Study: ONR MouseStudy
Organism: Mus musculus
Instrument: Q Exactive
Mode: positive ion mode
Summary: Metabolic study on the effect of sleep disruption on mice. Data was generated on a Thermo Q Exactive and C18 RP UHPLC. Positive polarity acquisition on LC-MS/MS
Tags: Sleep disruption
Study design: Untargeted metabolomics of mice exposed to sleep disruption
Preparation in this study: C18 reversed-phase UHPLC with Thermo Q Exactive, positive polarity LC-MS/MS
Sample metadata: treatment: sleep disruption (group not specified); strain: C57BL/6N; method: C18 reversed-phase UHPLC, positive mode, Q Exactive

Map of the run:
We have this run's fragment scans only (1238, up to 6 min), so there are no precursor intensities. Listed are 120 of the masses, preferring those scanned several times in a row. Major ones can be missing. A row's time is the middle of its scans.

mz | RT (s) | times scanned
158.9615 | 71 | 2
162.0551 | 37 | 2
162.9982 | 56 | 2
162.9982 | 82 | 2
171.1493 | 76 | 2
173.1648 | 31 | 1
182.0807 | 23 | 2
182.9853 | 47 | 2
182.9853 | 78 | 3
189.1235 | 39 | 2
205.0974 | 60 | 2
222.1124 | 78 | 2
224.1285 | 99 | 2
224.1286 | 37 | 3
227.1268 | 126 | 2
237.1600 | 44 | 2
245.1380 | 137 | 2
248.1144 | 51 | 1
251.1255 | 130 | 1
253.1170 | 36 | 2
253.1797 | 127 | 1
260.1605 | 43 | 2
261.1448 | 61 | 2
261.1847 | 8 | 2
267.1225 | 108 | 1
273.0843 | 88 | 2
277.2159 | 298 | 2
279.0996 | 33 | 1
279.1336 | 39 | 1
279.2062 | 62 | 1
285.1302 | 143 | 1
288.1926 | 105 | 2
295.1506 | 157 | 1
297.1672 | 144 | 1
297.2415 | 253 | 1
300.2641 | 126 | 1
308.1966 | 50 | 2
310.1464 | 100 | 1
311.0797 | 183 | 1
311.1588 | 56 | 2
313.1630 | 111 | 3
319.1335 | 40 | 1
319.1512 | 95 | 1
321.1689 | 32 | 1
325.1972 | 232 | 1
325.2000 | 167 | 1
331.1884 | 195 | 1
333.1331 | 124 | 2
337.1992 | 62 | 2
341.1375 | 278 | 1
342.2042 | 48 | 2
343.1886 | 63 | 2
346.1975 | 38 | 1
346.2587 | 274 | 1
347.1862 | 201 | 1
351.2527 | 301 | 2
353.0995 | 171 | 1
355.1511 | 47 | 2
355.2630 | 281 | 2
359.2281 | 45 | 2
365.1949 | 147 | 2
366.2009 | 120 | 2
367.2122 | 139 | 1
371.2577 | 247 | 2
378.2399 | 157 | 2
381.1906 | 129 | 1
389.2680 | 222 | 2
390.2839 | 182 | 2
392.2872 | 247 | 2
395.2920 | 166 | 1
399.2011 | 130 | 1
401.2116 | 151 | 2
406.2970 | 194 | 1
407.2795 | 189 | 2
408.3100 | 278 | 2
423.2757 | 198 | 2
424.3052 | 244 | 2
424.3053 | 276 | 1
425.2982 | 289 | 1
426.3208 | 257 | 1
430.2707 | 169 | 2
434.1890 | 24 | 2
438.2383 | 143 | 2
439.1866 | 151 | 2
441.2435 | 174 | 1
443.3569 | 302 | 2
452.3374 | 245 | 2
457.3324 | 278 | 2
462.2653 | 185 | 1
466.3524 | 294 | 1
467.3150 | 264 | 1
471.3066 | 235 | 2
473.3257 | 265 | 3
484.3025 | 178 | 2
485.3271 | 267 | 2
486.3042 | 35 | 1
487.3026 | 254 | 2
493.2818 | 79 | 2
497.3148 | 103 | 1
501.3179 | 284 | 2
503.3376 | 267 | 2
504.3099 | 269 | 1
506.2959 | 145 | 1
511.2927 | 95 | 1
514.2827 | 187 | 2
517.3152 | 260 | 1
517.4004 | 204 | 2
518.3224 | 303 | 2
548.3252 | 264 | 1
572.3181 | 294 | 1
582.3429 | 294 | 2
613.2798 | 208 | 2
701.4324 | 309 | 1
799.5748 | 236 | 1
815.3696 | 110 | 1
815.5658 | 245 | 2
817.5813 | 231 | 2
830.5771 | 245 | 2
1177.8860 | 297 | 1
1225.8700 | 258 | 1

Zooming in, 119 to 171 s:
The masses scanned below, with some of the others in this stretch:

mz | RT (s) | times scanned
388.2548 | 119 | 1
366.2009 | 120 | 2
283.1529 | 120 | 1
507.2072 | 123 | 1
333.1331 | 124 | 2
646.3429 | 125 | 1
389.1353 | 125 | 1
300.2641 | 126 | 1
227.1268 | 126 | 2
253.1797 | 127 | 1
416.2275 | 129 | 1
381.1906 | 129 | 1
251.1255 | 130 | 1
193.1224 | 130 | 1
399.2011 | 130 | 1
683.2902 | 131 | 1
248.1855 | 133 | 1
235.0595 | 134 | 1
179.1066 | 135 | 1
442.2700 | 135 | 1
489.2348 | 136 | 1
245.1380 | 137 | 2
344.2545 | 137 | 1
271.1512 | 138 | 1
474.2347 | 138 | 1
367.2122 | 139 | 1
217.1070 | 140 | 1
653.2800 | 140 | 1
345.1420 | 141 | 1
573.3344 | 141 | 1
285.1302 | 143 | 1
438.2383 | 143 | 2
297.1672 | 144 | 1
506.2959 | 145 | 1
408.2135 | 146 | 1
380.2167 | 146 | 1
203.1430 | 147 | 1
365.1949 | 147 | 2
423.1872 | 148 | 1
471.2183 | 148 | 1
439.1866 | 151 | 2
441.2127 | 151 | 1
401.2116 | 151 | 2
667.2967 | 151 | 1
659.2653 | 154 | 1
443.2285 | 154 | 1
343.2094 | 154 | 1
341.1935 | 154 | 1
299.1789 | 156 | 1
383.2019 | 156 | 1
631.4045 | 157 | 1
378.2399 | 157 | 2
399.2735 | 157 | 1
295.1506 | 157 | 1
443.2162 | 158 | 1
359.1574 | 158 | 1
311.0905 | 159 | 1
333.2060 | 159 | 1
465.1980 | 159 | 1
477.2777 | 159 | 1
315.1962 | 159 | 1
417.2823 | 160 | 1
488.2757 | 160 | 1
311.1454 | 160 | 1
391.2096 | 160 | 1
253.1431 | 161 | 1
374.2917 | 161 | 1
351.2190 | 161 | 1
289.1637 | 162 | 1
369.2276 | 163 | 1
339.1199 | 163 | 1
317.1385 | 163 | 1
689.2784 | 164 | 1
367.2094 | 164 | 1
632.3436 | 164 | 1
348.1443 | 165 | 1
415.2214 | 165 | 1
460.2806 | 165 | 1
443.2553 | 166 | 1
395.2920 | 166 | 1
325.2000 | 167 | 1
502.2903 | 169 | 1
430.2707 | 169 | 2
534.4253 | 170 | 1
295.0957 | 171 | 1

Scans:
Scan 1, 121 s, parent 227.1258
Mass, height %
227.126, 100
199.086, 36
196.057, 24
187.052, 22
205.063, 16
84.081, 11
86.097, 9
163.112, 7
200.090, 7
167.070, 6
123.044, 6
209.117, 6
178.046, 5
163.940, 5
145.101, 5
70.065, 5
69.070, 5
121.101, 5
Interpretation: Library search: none. No formula scored well. Small ions: 86.097 C5H12N+, 84.081 C5H10N+, 70.065 C4H8N+, 69.070 C5H9+. Often a marker: 86.097 (leucine or isoleucine immonium), 84.081 (lysine or pipecolate immonium); isomers are possible.

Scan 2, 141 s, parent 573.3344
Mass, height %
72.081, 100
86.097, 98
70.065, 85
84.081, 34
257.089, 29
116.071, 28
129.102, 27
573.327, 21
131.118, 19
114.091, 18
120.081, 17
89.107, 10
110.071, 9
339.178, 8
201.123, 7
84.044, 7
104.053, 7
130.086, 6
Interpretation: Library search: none. No formula scored well. Small ions: 120.081 C8H10N+, 116.071 C5H10NO2+, 89.107 C4H13N2+, 86.097 C5H12N+, 84.081 C5H10N+, 84.044 C4H6NO+, 72.081 C4H10N+, 70.065 C4H8N+. Often a marker: 120.081 (phenylalanine immonium), 86.097 (leucine or isoleucine immonium), 84.081 (lysine or pipecolate immonium); isomers are possible.

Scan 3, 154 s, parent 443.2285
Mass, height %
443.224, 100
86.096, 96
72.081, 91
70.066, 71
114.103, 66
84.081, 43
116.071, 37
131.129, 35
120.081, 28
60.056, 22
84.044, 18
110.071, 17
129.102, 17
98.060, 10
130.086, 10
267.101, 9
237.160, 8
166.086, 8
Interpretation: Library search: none. Formula candidates: C23H31N4O5+, score 0.53. If right, neutral C23H30N4O5, [M+H]+. Assuming C23H31N4O5+: peaks explained: 267.101 C17H15O3+, 237.160 C13H21N2O2+, 166.086 C9H12NO2+, 131.129 C5H15N4+, 130.086 C6H12NO2+, 129.102 C6H13N2O+, 120.081 C8H10N+, 116.071 C5H10NO2+, 114.103 C5H12N3+, 110.071 C5H8N3+, 98.060 C5H8NO+, 86.096 C5H12N+, 84.081 C5H10N+, 84.044 C4H6NO+, 72.081 C4H10N+, 70.066 C4H8N+.

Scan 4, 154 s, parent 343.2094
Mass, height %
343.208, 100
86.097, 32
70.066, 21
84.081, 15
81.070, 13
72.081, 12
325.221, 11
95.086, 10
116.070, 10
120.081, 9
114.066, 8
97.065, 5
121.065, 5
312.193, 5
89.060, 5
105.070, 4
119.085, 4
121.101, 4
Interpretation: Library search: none. No formula scored well. Small ions: 120.081 C8H10N+, 119.085 C9H11+, 116.070 C5H10NO2+, 105.070 C8H9+, 95.086 C7H11+, 89.060 C4H9O2+, 86.097 C5H12N+, 84.081 C5H10N+, 81.070 C6H9+, 72.081 C4H10N+, 70.066 C4H8N+. Often a marker: 120.081 (phenylalanine immonium), 86.097 (leucine or isoleucine immonium), 84.081 (lysine or pipecolate immonium); isomers are possible.

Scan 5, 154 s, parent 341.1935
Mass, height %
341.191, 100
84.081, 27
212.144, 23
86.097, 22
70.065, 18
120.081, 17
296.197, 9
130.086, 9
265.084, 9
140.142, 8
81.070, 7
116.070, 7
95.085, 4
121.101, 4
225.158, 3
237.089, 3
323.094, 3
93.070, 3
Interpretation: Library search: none. No formula scored well. Small ions: 140.142 C9H18N+, 120.081 C8H10N+, 116.070 C5H10NO2+, 95.085 C7H11+, 93.070 C7H9+, 86.097 C5H12N+, 84.081 C5H10N+, 81.070 C6H9+, 70.065 C4H8N+. Often a marker: 120.081 (phenylalanine immonium), 86.097 (leucine or isoleucine immonium), 84.081 (lysine or pipecolate immonium); isomers are possible.

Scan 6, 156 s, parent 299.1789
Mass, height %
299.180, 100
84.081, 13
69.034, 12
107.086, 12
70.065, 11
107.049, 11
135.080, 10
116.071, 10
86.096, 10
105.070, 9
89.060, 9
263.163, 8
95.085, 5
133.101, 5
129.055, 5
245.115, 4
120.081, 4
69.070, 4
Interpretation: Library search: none. No formula scored well. Small ions: 133.101 C10H13+, 120.081 C8H10N+, 116.071 C5H10NO2+, 107.086 C8H11+, 105.070 C8H9+, 95.085 C7H11+, 89.060 C4H9O2+, 86.096 C5H12N+, 84.081 C5H10N+, 70.065 C4H8N+, 69.070 C5H9+, 69.034 C4H5O+. Often a marker: 120.081 (phenylalanine immonium), 89.060 (polyethylene glycol unit), 86.096 (leucine or isoleucine immonium); isomers are possible.

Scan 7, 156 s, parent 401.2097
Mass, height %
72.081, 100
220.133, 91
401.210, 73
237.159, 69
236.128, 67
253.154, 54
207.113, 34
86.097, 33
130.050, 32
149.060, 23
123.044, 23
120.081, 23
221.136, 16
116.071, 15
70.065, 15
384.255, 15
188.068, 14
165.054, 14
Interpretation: C22H29N2O5+; most likely C22H28N2O5 as [M+H]+. No structure assigned.
Assigned peaks:
  70.065 = C4H8N+
  72.081 = C4H10N+
  86.097 = C5H12N+
  116.071 = C5H10NO2+
  120.081 = C8H10N+
  123.044 = C7H7O2+
  130.050 = C5H8NO3+
  149.060 = C9H9O2+
  165.054 = C9H9O3+
  207.113 = C11H15N2O2+
  220.133 = C13H18NO2+
  236.128 = C13H18NO3+
  237.159 = C13H21N2O2+
  253.154 = C13H21N2O3+
  401.210 = C22H29N2O5+ precursor
Chance of each structure for C22H28N2O5 [M+H]+:
  O=C(CCc1ccc(O)cc1)NCCCCNC(=O)CCc1ccc(O)c(O)c1 (in silico) (0.22)
  something else (0.78)

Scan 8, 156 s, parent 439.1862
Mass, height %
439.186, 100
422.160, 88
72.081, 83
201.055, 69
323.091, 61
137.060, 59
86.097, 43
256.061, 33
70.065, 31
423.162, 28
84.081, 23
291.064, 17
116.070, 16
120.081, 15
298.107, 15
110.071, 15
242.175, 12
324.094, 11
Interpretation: C24H27N2O6+; most likely C24H26N2O6 as [M+H]+. No structure assigned. This scan alone may not settle the call.
Assigned peaks:
  70.065 = C4H8N+
  72.081 = C4H10N+
  84.081 = C5H10N+
  86.097 = C5H12N+
  116.070 = C5H10NO2+
  120.081 = C8H10N+
  137.060 = C8H9O2+
  201.055 = C12H9O3+
  256.061 = C14H10NO4+
  291.064 = C18H11O4+
  298.107 = C17H16NO4+
  323.091 = C19H15O5+
  422.160 = C24H24NO6+ (NH3 lost)
  439.186 = C24H27N2O6+ precursor

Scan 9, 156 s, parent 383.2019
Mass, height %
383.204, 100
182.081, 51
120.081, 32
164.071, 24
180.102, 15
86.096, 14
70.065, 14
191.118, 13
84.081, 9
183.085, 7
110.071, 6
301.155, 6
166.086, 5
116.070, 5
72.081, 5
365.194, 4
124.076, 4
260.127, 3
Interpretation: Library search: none. Formula candidates: C15H31N2O9+, score 0.60. If right, neutral C15H30N2O9, [M+H]+. Assuming C15H31N2O9+: assigned ions: 365.194 C15H29N2O8+, 191.118 C11H15N2O+, 182.081 C9H12NO3+, 180.102 C10H14NO2+, 166.086 C9H12NO2+, 164.071 C9H10NO2+, 124.076 C7H10NO+, 120.081 C8H10N+, 116.070 C5H10NO2+, 86.096 C5H12N+, 84.081 C5H10N+, 72.081 C4H10N+, 70.065 C4H8N+.

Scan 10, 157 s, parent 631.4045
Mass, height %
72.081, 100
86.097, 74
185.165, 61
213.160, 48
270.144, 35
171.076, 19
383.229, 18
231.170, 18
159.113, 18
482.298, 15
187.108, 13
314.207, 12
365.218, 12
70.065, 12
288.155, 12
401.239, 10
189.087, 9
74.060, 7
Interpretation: [M+H]+ of C29H54N6O9; a weak lead is CC(C)CC(N)C(=O)NC(C(=O)NC(C(=O)NC(C(=O)NC(CO)C(=O)NC(CC(C)C)C(=O)O)C(C)C)C(C)O)C(C)C or something close to it.
Assigned peaks:
  70.065 = C4H8N+
  72.081 = C4H10N+
  74.060 = C3H8NO+
  86.097 = C5H12N+
  159.113 = C7H15N2O2+
  171.076 = C7H11N2O3+
  185.165 = C10H21N2O+
  187.108 = C8H15N2O3+
  213.160 = C11H21N2O2+
  231.170 = C11H23N2O3+
  270.144 = C12H20N3O4+
  288.155 = C12H22N3O5+
  314.207 = C15H28N3O4+
  401.239 = C18H33N4O6+
  482.298 = C23H40N5O6+

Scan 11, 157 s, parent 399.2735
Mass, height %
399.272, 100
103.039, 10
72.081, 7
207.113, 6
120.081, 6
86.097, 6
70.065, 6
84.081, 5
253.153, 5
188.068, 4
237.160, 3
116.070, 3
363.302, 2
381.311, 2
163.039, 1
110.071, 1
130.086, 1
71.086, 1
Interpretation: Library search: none. No formula scored well. Small ions: 120.081 C8H10N+, 116.070 C5H10NO2+, 103.039 C4H7O3+, 86.097 C5H12N+, 84.081 C5H10N+, 72.081 C4H10N+, 71.086 C5H11+, 70.065 C4H8N+. Often a marker: 120.081 (phenylalanine immonium), 86.097 (leucine or isoleucine immonium), 84.081 (lysine or pipecolate immonium); isomers are possible.

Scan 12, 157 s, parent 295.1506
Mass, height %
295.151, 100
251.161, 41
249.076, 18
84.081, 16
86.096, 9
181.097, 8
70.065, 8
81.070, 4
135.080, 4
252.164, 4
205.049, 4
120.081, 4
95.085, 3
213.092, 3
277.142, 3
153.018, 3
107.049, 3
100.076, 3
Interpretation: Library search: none. No formula scored well. Losses from the precursor: CO2 to 251.161. Small ions: 95.085 C7H11+, 86.096 C5H12N+, 84.081 C5H10N+, 81.070 C6H9+, 70.065 C4H8N+. Often a marker: 86.096 (leucine or isoleucine immonium), 84.081 (lysine or pipecolate immonium), 70.065 (proline immonium); isomers are possible.

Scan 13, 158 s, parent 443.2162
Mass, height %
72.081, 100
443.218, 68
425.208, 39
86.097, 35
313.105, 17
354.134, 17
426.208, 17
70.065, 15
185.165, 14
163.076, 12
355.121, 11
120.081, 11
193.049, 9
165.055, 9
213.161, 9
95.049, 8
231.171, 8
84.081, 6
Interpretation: Ion formula probably C24H31N2O6+.
Assigned peaks:
  70.065 = C4H8N+
  72.081 = C4H10N+
  84.081 = C5H10N+
  86.097 = C5H12N+
  95.049 = C6H7O+
  120.081 = C8H10N+
  163.076 = C10H11O2+
  165.055 = C9H9O3+
  185.165 = C10H21N2O+
  193.049 = C10H9O4+
  213.161 = C11H21N2O2+
  231.171 = C11H23N2O3+
  313.105 = C18H17O5+
  354.134 = C20H20NO5+ (C4H11NO lost)
  425.208 = C24H29N2O5+ (H2O lost)
  443.218 = C24H31N2O6+ precursor

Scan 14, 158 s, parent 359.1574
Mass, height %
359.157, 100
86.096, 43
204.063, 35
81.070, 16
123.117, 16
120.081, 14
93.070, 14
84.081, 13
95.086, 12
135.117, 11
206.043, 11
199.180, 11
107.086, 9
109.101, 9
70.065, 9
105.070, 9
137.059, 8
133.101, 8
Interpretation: C17H24N2NaO5+; most likely C17H24N2O5 as [M+Na]+. No structure assigned. This scan alone may not settle the call.
Assigned peaks:
  70.065 = C4H8N+
  81.070 = C6H9+
  84.081 = C5H10N+
  86.096 = C5H12N+
  93.070 = C7H9+
  95.086 = C7H11+
  105.070 = C8H9+
  107.086 = C8H11+
  109.101 = C8H13+
  120.081 = C8H10N+
  123.117 = C9H15+
  133.101 = C10H13+
  135.117 = C10H15+
  137.059 = C8H9O2+
  204.063 = C9H11NNaO3+
  206.043 = C8H9NNaO4+
  359.157 = C17H24N2NaO5+ precursor

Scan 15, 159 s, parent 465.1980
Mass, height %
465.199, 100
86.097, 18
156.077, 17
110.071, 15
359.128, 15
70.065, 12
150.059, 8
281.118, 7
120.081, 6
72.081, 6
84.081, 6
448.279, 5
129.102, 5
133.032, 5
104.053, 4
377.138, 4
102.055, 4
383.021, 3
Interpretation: Ion formula probably C24H30N2NaO6+. This ion alone may not settle the call.
Assigned peaks:
  70.065 = C4H8N+
  72.081 = C4H10N+
  84.081 = C5H10N+
  86.097 = C5H12N+
  102.055 = C4H8NO2+
  120.081 = C8H10N+
  129.102 = C6H13N2O+
  281.118 = C18H17O3+
  359.128 = C23H19O4+
  465.199 = C24H30N2NaO6+ precursor

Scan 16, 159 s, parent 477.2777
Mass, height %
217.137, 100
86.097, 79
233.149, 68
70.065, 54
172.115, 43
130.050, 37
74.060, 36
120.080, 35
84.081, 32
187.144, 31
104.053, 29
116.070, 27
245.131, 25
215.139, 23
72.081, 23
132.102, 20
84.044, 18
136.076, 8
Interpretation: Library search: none. Formula candidates: C26H41N2O4S+, score 0.27. Small ions: 130.050 C5H8NO3+, 120.080 C8H10N+, 116.070 C5H10NO2+, 86.097 C5H12N+, 84.081 C5H10N+, 84.044 C4H6NO+, 74.060 C3H8NO+, 72.081 C4H10N+, 70.065 C4H8N+. Often a marker: 120.080 (phenylalanine immonium), 86.097 (leucine or isoleucine immonium), 84.081 (lysine or pipecolate immonium); isomers are possible.

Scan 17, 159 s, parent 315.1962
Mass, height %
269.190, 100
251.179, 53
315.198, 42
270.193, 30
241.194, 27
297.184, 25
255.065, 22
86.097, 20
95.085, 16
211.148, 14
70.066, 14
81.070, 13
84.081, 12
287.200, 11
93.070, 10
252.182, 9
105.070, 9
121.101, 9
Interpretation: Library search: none. No formula scored well. Losses from the precursor: CO to 287.200, CH2O2 to 269.190, CH2O2 + H2O to 251.179. Small ions: 105.070 C8H9+, 95.085 C7H11+, 93.070 C7H9+, 86.097 C5H12N+, 84.081 C5H10N+, 81.070 C6H9+, 70.066 C4H8N+. Often a marker: 86.097 (leucine or isoleucine immonium); isomers are possible.

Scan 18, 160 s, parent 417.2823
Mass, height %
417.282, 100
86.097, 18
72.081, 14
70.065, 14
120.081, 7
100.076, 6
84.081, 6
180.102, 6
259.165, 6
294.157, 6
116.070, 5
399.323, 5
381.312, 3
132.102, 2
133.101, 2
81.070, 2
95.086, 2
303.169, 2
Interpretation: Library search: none. No formula scored well. Small ions: 133.101 C10H13+, 120.081 C8H10N+, 116.070 C5H10NO2+, 95.086 C7H11+, 86.097 C5H12N+, 84.081 C5H10N+, 81.070 C6H9+, 72.081 C4H10N+, 70.065 C4H8N+. Often a marker: 120.081 (phenylalanine immonium), 86.097 (leucine or isoleucine immonium), 84.081 (lysine or pipecolate immonium); isomers are possible.

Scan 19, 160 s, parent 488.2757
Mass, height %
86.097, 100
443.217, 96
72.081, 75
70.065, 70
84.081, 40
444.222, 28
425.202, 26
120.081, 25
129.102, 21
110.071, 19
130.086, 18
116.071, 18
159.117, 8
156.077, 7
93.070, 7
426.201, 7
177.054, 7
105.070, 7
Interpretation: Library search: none. Formula candidates: C26H38N3O6+, score 0.13. Losses from the precursor: C2H7N to 443.217. Small ions: 159.117 C12H15+, 120.081 C8H10N+, 116.071 C5H10NO2+, 105.070 C8H9+, 93.070 C7H9+, 86.097 C5H12N+, 84.081 C5H10N+, 72.081 C4H10N+, 70.065 C4H8N+. Often a marker: 120.081 (phenylalanine immonium), 86.097 (leucine or isoleucine immonium), 84.081 (lysine or pipecolate immonium); isomers are possible.

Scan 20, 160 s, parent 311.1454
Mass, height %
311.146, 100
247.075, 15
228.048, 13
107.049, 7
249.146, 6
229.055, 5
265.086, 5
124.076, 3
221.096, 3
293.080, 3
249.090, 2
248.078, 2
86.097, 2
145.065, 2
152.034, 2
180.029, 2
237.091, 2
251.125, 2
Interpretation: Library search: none. No formula scored well. Losses from the precursor: C2H4O2 to 251.125. Small ions: 86.097 C5H12N+.

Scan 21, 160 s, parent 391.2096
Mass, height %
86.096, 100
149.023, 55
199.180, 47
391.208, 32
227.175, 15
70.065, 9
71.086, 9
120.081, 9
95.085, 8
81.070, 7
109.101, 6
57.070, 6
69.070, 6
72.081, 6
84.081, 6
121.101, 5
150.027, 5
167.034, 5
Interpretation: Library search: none. No formula scored well. Small ions: 120.081 C8H10N+, 109.101 C8H13+, 95.085 C7H11+, 86.096 C5H12N+, 84.081 C5H10N+, 81.070 C6H9+, 72.081 C4H10N+, 71.086 C5H11+, 70.065 C4H8N+, 69.070 C5H9+, 57.070 C4H9+. Often a marker: 86.096 (leucine or isoleucine immonium); isomers are possible.

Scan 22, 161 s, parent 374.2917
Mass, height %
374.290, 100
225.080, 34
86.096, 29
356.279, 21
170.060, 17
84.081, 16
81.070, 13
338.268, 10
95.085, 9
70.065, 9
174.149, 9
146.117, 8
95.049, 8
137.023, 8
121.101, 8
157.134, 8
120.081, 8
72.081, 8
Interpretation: Ion formula probably C20H40NO5+.
Assigned peaks:
  70.065 = C4H8N+
  72.081 = C4H10N+
  81.070 = C6H9+
  84.081 = C5H10N+
  86.096 = C5H12N+
  95.049 = C6H7O+
  95.085 = C7H11+
  120.081 = C8H10N+
  137.023 = C7H5O3+
  146.117 = C7H16NO2+
  174.149 = C9H20NO2+
  338.268 = C20H36NO3+ (2 H2O lost)
  356.279 = C20H38NO4+ (H2O lost)
  374.290 = C20H40NO5+ precursor

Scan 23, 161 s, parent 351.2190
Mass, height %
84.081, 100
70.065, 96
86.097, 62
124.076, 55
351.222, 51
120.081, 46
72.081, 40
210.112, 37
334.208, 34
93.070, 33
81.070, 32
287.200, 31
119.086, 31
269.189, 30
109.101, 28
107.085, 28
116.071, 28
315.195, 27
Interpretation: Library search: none. Formula candidates: C19H32N2O2P+, score 0.13. Small ions: 120.081 C8H10N+, 119.086 C9H11+, 116.071 C5H10NO2+, 109.101 C8H13+, 107.085 C8H11+, 93.070 C7H9+, 86.097 C5H12N+, 84.081 C5H10N+, 81.070 C6H9+, 72.081 C4H10N+, 70.065 C4H8N+. Often a marker: 120.081 (phenylalanine immonium), 86.097 (leucine or isoleucine immonium), 84.081 (lysine or pipecolate immonium); isomers are possible.

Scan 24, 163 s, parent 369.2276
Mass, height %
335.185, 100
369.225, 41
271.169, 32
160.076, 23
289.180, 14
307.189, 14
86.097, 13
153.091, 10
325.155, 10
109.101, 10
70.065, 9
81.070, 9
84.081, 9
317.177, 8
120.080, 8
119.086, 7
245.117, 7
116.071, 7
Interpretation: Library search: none. Formula candidates: C21H29N4O2+, score 0.32. Small ions: 120.080 C8H10N+, 119.086 C9H11+, 116.071 C5H10NO2+, 109.101 C8H13+, 86.097 C5H12N+, 84.081 C5H10N+, 81.070 C6H9+, 70.065 C4H8N+.

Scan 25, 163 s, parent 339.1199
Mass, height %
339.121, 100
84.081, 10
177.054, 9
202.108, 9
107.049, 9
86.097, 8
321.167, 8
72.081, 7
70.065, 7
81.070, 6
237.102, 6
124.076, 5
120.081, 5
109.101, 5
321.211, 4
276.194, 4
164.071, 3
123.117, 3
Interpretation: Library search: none. No formula scored well. Small ions: 123.117 C9H15+, 120.081 C8H10N+, 109.101 C8H13+, 86.097 C5H12N+, 84.081 C5H10N+, 81.070 C6H9+, 72.081 C4H10N+, 70.065 C4H8N+. Often a marker: 120.081 (phenylalanine immonium), 86.097 (leucine or isoleucine immonium), 84.081 (lysine or pipecolate immonium); isomers are possible.

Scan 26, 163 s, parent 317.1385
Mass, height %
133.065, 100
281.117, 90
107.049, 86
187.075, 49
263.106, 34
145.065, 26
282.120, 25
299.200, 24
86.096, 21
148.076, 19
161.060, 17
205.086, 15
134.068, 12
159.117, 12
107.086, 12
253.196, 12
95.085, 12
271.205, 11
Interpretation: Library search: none. No formula scored well. Losses from the precursor: 2 H2O to 281.117, 3 H2O to 263.106. Small ions: 159.117 C12H15+, 107.086 C8H11+, 95.085 C7H11+, 86.096 C5H12N+. Often a marker: 86.096 (leucine or isoleucine immonium); isomers are possible.

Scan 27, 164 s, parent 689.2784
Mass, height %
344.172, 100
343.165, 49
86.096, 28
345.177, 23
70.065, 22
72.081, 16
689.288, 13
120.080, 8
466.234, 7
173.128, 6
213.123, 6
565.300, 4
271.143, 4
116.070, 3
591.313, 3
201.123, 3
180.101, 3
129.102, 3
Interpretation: Ion formula probably C34H42N4NaO10+. This ion alone may not settle the call.
Assigned peaks:
  70.065 = C4H8N+
  72.081 = C4H10N+
  86.096 = C5H12N+
  120.080 = C8H10N+
  173.128 = C8H17N2O2+
  213.123 = C10H17N2O3+

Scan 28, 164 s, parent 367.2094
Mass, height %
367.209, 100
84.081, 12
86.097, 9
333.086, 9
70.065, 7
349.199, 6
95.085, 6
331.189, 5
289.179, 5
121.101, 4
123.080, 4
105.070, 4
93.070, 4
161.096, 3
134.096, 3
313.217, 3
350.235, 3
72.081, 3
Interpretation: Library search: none. No formula scored well. Losses from the precursor: H2O to 349.199, 2 H2O to 331.189. Small ions: 134.096 C9H12N+, 105.070 C8H9+, 95.085 C7H11+, 93.070 C7H9+, 86.097 C5H12N+, 84.081 C5H10N+, 72.081 C4H10N+, 70.065 C4H8N+. Often a marker: 86.097 (leucine or isoleucine immonium), 84.081 (lysine or pipecolate immonium), 70.065 (proline immonium); isomers are possible.

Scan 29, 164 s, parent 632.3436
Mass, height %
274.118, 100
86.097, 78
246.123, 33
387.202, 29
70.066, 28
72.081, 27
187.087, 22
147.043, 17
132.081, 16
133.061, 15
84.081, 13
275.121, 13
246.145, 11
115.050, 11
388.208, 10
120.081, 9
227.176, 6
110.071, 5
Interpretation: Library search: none. No formula scored well. Small ions: 132.081 C9H10N+, 120.081 C8H10N+, 115.050 C4H7N2O2+, 86.097 C5H12N+, 84.081 C5H10N+, 72.081 C4H10N+, 70.066 C4H8N+. Often a marker: 86.097 (leucine or isoleucine immonium), 70.066 (proline immonium); isomers are possible.

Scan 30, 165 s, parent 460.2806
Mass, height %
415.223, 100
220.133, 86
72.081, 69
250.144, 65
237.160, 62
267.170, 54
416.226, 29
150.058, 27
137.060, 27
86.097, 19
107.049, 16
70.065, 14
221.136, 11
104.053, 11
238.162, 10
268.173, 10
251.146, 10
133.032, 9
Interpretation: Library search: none. No formula scored well. Losses from the precursor: C2H7N to 415.223. Small ions: 86.097 C5H12N+, 72.081 C4H10N+, 70.065 C4H8N+. Often a marker: 86.097 (leucine or isoleucine immonium); isomers are possible.

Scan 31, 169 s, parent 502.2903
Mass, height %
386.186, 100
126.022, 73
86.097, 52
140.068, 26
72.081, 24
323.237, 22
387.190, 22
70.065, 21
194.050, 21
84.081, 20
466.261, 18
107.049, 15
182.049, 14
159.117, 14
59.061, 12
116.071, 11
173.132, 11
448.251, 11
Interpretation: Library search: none. No formula scored well. Small ions: 173.132 C13H17+, 159.117 C12H15+, 116.071 C5H10NO2+, 86.097 C5H12N+, 84.081 C5H10N+, 72.081 C4H10N+, 70.065 C4H8N+, 59.061 C2H7N2+. Often a marker: 86.097 (leucine or isoleucine immonium), 84.081 (lysine or pipecolate immonium), 70.065 (proline immonium); isomers are possible.

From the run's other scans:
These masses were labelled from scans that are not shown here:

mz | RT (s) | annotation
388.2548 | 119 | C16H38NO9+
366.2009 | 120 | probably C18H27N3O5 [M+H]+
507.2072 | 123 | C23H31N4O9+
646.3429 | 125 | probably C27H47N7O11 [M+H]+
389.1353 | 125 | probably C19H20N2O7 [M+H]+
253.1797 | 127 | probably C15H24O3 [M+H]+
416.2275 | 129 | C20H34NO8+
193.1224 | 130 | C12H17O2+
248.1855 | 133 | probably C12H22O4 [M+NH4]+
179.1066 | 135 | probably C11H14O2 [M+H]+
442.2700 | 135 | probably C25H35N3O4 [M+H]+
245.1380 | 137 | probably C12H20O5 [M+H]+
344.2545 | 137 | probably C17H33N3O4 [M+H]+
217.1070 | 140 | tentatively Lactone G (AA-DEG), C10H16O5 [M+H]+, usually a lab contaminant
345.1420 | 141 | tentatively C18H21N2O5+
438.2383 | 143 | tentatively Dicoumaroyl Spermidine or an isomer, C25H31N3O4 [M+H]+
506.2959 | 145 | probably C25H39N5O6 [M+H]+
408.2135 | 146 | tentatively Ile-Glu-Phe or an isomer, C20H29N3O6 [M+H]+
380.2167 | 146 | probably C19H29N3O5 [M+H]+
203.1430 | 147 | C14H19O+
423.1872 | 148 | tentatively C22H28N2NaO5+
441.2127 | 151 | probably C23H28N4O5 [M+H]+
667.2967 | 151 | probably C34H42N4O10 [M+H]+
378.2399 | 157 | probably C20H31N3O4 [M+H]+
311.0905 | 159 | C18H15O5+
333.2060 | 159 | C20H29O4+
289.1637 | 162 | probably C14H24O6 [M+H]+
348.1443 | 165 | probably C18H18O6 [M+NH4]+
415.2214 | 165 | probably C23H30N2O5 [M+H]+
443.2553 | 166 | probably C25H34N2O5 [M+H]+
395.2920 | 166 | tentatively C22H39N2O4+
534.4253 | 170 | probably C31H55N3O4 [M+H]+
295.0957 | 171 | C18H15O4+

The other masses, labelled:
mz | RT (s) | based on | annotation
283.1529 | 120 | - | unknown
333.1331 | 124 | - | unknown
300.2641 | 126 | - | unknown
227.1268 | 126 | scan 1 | unknown
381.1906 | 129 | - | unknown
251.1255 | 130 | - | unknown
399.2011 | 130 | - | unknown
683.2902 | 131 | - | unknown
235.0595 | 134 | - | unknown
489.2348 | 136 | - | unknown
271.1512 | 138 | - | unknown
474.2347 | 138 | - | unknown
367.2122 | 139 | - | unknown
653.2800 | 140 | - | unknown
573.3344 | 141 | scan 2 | unknown
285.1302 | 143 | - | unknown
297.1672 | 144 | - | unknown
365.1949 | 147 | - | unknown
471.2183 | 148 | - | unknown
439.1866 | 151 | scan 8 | probably C24H26N2O6 [M+H]+
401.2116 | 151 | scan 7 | probably C22H28N2O5 [M+H]+
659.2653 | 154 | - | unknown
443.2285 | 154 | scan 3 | unknown
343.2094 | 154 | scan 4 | unknown
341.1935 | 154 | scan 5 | unknown
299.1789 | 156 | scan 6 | unknown
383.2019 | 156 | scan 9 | unknown
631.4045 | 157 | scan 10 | tentatively CC(C)CC(N)C(=O)NC(C(=O)NC(C(=O)NC(C(=O)NC(CO)C(=O)NC(CC(C)C)C(=O)O)C(C)C)C(C)O)C(C)C or an isomer, C29H54N6O9 [M+H]+
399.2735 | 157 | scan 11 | unknown
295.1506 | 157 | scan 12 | unknown
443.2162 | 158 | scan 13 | tentatively C24H31N2O6+
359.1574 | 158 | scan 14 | probably C17H24N2O5 [M+Na]+
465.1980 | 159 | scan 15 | tentatively C24H30N2NaO6+
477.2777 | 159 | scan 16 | unknown
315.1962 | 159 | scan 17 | unknown
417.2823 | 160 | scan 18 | unknown
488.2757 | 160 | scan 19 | unknown
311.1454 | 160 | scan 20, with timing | probably [M+Na]+ of the molecule that gives 289.1637 (C14H24O6)
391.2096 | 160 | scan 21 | unknown
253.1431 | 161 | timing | probably [M+H-2H2O]+ of the molecule that gives 289.1637 (C14H24O6)
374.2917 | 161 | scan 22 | tentatively C20H40NO5+
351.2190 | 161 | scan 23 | unknown
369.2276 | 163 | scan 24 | unknown
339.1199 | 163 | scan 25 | unknown
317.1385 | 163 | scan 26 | unknown
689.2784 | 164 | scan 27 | tentatively C34H42N4NaO10+
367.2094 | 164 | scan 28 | unknown
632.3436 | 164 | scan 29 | unknown
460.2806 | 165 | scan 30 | unknown
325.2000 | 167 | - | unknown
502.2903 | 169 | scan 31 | unknown
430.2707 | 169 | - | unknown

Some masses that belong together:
- At 162 s, 3 masses probably come from one molecule, C14H24O6: 289.1637 [M+H]+, 311.1454 [M+Na]+ and 253.1431 [M+H-2H2O]+.